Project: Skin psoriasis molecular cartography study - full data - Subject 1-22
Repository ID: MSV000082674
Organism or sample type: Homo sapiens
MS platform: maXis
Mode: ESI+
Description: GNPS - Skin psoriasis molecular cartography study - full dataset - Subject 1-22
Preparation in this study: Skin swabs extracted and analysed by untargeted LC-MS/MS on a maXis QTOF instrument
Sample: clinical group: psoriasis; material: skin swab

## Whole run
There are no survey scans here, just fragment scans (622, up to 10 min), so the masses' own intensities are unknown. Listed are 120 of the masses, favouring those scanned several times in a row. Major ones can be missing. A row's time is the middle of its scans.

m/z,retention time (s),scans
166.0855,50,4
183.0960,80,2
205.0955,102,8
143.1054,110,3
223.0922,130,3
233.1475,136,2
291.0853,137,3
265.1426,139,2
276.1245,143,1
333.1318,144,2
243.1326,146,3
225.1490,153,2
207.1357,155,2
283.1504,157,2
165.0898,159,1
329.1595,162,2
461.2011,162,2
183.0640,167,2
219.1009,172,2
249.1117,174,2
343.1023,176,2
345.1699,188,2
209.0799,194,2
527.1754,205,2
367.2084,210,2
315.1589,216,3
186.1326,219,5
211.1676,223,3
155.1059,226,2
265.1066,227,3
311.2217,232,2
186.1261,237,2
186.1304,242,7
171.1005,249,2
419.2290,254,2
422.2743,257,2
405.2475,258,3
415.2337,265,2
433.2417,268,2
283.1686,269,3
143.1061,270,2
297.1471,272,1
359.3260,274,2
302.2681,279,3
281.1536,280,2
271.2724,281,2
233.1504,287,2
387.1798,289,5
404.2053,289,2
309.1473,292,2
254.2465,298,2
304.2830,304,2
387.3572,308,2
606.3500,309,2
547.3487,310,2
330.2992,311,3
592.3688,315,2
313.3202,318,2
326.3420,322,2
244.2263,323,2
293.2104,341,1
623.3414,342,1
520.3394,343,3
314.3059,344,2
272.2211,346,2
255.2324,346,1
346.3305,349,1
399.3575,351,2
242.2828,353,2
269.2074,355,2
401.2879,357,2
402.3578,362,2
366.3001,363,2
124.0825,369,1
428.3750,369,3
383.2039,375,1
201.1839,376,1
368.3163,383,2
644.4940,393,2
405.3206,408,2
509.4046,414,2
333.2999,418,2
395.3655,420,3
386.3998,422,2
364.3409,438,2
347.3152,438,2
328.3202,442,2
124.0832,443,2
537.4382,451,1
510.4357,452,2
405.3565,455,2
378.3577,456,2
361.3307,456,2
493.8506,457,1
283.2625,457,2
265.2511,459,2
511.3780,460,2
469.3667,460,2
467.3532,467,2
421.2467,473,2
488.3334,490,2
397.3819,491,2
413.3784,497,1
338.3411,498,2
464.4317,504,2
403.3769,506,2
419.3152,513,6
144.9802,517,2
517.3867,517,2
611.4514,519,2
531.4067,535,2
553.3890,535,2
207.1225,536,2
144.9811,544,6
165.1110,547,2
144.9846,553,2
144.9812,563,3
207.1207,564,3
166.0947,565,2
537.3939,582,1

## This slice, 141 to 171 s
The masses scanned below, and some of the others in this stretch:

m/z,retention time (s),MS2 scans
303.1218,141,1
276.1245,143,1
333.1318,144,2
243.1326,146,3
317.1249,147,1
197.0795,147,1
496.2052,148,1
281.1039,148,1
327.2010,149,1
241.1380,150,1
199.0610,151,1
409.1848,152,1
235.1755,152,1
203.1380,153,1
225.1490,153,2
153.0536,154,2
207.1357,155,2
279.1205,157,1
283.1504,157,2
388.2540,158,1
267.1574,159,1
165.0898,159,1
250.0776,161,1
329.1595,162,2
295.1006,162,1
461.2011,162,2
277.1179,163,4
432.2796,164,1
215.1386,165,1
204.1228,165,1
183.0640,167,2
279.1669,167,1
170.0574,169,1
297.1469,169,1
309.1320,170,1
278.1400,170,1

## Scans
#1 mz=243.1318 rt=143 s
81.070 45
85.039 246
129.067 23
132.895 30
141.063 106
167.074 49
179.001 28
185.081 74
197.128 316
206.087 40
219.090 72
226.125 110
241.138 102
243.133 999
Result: Ion C11H19N2O4+, likely [M+H]+ of C11H18N2O4; structure open. This scan alone may not settle the call. Estimated probability 0.76.
Possible structures for C11H18N2O4 [M+H]+ (probability):
Pyroglutamylleucine, CC(C)CC(NC(=O)C1CCC(=O)N1)C(=O)O (0.27)
PyroglutamylIsoleucine, CCC(C)C(NC(=O)C1CCC(=O)N1)C(=O)O (0.04)
2-[(5-oxopyrrolidine-2-carbonyl)amino]hexanoic acid, CCCCC(NC(=O)C1CCC(=O)N1)C(=O)O (0.03)
other (0.66)
Fragment ions:
m/z 243.133 precursor
m/z 197.128 C10H17N2O2+ loss of CH2O2
m/z 185.081 C9H13O4+ loss of C2H6N2
m/z 85.039 C3H5N2O+ loss of C8H14O3
m/z 81.070 C6H9+ loss of C5H10N2O4

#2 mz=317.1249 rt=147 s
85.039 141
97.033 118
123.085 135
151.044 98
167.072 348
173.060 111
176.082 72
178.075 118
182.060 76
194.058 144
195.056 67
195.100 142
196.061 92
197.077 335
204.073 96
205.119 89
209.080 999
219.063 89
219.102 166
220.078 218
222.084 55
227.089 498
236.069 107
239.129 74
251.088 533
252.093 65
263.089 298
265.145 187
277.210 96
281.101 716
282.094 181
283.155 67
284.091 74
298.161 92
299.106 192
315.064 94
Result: Best ion formula, uncertain: C14H21O8+. This scan alone may not settle the call.

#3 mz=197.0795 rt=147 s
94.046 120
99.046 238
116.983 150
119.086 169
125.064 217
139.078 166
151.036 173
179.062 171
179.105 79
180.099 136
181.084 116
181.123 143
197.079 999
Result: The ion is C10H13O4+. This scan alone may not settle the call. Much of the strong signal is not assigned to this ion.

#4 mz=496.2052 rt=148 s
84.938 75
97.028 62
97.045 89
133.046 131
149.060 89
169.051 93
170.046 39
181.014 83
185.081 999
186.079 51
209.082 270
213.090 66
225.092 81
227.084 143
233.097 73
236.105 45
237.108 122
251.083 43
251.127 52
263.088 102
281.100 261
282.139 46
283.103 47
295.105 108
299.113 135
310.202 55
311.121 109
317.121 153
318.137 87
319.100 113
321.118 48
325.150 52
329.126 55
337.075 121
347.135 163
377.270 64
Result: Best ion formula, uncertain: C20H34NO13+. Estimated probability 0.57.
Fragment ions:
m/z 347.135 C15H23O9+ loss of C5H11NO4
m/z 337.075 C12H17O11+ loss of C8H17NO2
m/z 325.150 C13H25O9+ loss of C7H9NO4
m/z 321.118 C13H21O9+ loss of C7H13NO4
m/z 319.100 C13H19O9+ loss of C7H15NO4
m/z 318.137 C10H24NO10+ loss of C10H10O3
m/z 317.121 C14H21O8+ loss of C6H13NO5
m/z 310.202 C17H28NO4+ loss of C3H6O9
m/z 299.113 C14H19O7+ loss of C6H15NO6
m/z 251.127 C14H19O4+
m/z 236.105 C16H14NO+
m/z 233.097 C17H13O+
m/z 227.084 C18H11+
m/z 225.092 C15H13O2+
m/z 213.090 C14H13O2+
m/z 209.082 C11H13O4+
m/z 185.081 C9H13O4+
m/z 181.014 C8H5O5+
m/z 149.060 C9H9O2+
m/z 97.028 C5H5O2+

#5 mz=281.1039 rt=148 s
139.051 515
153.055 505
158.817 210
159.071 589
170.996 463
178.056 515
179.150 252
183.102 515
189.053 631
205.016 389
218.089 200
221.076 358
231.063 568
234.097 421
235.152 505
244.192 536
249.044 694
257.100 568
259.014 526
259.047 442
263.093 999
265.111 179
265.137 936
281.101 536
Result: Best ion formula, uncertain: C14H17O6+. This scan alone may not settle the call. Much of the strong signal is not assigned to this ion.

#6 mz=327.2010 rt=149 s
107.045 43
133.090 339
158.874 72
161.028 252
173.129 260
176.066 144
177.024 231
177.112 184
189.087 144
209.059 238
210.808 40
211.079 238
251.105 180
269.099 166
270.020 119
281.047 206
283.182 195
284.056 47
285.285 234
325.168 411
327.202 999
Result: Best ion formula, uncertain: C14H31O8+. Much of the strong signal is not assigned to this ion.

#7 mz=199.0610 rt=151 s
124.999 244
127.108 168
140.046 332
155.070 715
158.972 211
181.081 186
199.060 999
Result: [M+H]+ of C9H10O5; best candidate, uncertain: Syringic acid, COc1cc(C(=O)O)cc(OC)c1O. Estimated probability 0.52. Likely class: Benzene and substituted derivatives.
Possible structures for C9H10O5 [M+H]+ (probability):
Syringic acid, COc1cc(C(=O)O)cc(OC)c1O (0.52)
3-Hydroxy-4,5-dimethoxybenzoic acid, COc1cc(C(=O)O)cc(O)c1OC (0.04)
other (0.44)
Fragment ions:
m/z 199.060 precursor
m/z 155.070 C8H11O3+ loss of CO2
m/z 140.046 C7H8O3+•

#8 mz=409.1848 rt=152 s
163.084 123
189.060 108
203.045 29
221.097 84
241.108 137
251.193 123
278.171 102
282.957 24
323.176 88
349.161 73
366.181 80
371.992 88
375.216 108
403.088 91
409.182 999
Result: Best ion formula, uncertain: C19H30NaO8+. This ion alone may not settle the call.

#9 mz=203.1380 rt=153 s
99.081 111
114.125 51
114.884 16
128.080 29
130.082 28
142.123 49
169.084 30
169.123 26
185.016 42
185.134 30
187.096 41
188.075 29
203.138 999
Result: Best ion formula, uncertain: C9H19N2O3+. This scan alone may not settle the call.

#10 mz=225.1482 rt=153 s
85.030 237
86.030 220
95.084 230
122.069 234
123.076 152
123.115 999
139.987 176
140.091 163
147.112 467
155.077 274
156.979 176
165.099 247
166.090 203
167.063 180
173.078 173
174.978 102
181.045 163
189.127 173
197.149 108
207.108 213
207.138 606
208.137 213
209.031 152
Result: The ion is C13H21O3+.

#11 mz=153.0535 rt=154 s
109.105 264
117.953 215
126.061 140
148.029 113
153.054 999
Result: Best ion formula, uncertain: C8H9O3+. This scan alone may not settle the call.

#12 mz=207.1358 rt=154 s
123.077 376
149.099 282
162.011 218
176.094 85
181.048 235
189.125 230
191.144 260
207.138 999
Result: Precursor loses H2O to 189.125, CH5N to 176.094.

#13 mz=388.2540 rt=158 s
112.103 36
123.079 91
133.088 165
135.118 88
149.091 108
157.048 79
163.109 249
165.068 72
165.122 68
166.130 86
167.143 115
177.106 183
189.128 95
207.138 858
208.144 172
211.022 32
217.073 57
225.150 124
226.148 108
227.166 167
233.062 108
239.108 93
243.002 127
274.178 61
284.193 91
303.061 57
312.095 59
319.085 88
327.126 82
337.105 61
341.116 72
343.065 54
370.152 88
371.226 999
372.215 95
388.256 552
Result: [M+NH4]+ of C16H34O9, probably Octaethylene glycol, OCCOCCOCCOCCOCCOCCOCCOCCO. Estimated probability 0.85. Likely class: Organooxygen compounds. This scan alone may not settle the call.
Possible structures for C16H34O9 [M+NH4]+ (probability):
Octaethylene glycol, OCCOCCOCCOCCOCCOCCOCCOCCO (0.85)
other (0.15)
Fragment ions:
m/z 388.256 precursor
m/z 371.226 C16H35O9+ loss of NH3
m/z 227.166 C13H23O3+
m/z 207.138 C13H19O2+
m/z 189.128 C13H17O+
m/z 167.143 C11H19O+
m/z 157.048 C7H9O4+
m/z 135.118 C10H15+
m/z 123.079 C8H11O+

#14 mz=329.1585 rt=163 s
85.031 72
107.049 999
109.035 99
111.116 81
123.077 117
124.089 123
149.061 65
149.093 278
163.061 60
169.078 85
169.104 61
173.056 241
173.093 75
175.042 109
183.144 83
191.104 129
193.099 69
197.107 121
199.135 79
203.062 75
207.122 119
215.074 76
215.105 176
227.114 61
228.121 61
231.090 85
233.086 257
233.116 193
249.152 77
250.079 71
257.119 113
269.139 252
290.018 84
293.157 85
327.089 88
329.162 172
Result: Ion C16H25O7+, likely [M+H]+ of C16H24O7; structure open. Estimated probability 0.86.
Possible structures for C16H24O7 [M+H]+ (probability):
Rhododendrin, CC(CCc1ccc(O)cc1)OC1OC(CO)C(O)C(O)C1O (0.33)
CC(O)CCc1ccc(OC2OC(CO)C(O)C(O)C2O)cc1 (0.12)
CC(CCc1ccc(O)cc1)OC1C(O)C(O)OC(CO)C1O (0.05)
CC(CCc1ccc(O)cc1)OC1C(O)OC(CO)C(O)C1O (0.05)
CC(CCc1ccc(O)cc1)OC1C(CO)OC(O)C(O)C1O (0.04)
other (0.41)
Fragment ions:
m/z 329.162 precursor
m/z 269.139 C14H21O5+ loss of C2H4O2
m/z 233.116 C14H17O3+
m/z 227.114 C8H19O7+ loss of C8H6
m/z 215.105 C14H15O2+
m/z 207.122 C9H19O5+ loss of C7H6O2
m/z 163.061 C6H11O5+ loss of C10H14O2
m/z 149.061 C9H9O2+ loss of C7H16O5
m/z 111.116 C8H15+
m/z 107.049 C7H7O+

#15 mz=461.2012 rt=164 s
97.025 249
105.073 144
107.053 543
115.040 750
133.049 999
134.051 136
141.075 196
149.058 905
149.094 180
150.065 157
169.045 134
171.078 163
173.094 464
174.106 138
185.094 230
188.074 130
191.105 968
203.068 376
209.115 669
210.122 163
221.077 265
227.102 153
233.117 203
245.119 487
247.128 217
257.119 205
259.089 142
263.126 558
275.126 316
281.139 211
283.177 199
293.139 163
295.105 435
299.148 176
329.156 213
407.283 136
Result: The ion is C21H33O11+. This scan alone may not settle the call.

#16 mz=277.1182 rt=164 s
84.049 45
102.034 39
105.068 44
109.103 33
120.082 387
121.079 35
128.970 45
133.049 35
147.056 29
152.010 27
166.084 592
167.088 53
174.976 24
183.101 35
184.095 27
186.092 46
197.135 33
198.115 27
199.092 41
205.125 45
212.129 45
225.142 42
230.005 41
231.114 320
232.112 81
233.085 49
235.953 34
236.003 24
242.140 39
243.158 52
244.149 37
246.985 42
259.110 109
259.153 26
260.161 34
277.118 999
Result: Ion C14H17N2O4+, likely [M+H]+ of C14H16N2O4; structure open.

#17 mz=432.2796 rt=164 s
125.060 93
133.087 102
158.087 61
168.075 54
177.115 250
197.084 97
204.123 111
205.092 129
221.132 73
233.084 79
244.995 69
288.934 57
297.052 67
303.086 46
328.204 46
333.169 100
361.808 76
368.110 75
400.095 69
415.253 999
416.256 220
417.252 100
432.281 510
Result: Best ion formula, uncertain: C18H42NO10+. This ion alone may not settle the call. Estimated probability 0.82.
Fragment ions:
m/z 432.281 precursor
m/z 415.253 C18H39O10+ loss of NH3
m/z 221.132 C17H17+
m/z 204.123 C9H18NO4+
m/z 177.115 C11H15NO+•
m/z 133.087 C6H13O3+
m/z 125.060 C7H9O2+

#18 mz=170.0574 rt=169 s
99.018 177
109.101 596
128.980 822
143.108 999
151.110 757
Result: Unknown.

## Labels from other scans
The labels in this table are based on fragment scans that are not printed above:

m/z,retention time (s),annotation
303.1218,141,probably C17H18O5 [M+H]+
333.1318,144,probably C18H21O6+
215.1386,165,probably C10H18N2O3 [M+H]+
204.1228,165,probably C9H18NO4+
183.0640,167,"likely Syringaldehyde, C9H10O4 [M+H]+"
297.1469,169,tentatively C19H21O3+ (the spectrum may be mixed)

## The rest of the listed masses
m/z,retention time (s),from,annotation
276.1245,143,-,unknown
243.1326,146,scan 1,probably C11H18N2O4 [M+H]+
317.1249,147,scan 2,tentatively C14H21O8+
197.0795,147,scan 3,probably C10H13O4+ (the spectrum may be mixed)
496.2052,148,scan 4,tentatively C20H34NO13+
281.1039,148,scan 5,tentatively C14H17O6+ (the spectrum may be mixed)
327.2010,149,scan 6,tentatively C14H31O8+ (the spectrum may be mixed)
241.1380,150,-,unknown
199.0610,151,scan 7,"tentatively Syringic acid, C9H10O5 [M+H]+"
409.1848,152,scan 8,tentatively C19H30NaO8+
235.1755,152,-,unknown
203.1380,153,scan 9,tentatively C9H19N2O3+
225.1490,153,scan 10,probably C13H21O3+
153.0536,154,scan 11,tentatively C8H9O3+
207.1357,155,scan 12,unknown
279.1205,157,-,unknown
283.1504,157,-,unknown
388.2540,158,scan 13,"likely Octaethylene glycol, C16H34O9 [M+NH4]+, usually a lab contaminant"
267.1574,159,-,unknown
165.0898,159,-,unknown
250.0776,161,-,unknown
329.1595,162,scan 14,probably C16H24O7 [M+H]+
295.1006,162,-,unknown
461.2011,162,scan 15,probably C21H33O11+
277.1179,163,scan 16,probably C14H16N2O4 [M+H]+
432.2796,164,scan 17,tentatively C18H42NO10+
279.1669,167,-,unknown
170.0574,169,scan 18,unknown
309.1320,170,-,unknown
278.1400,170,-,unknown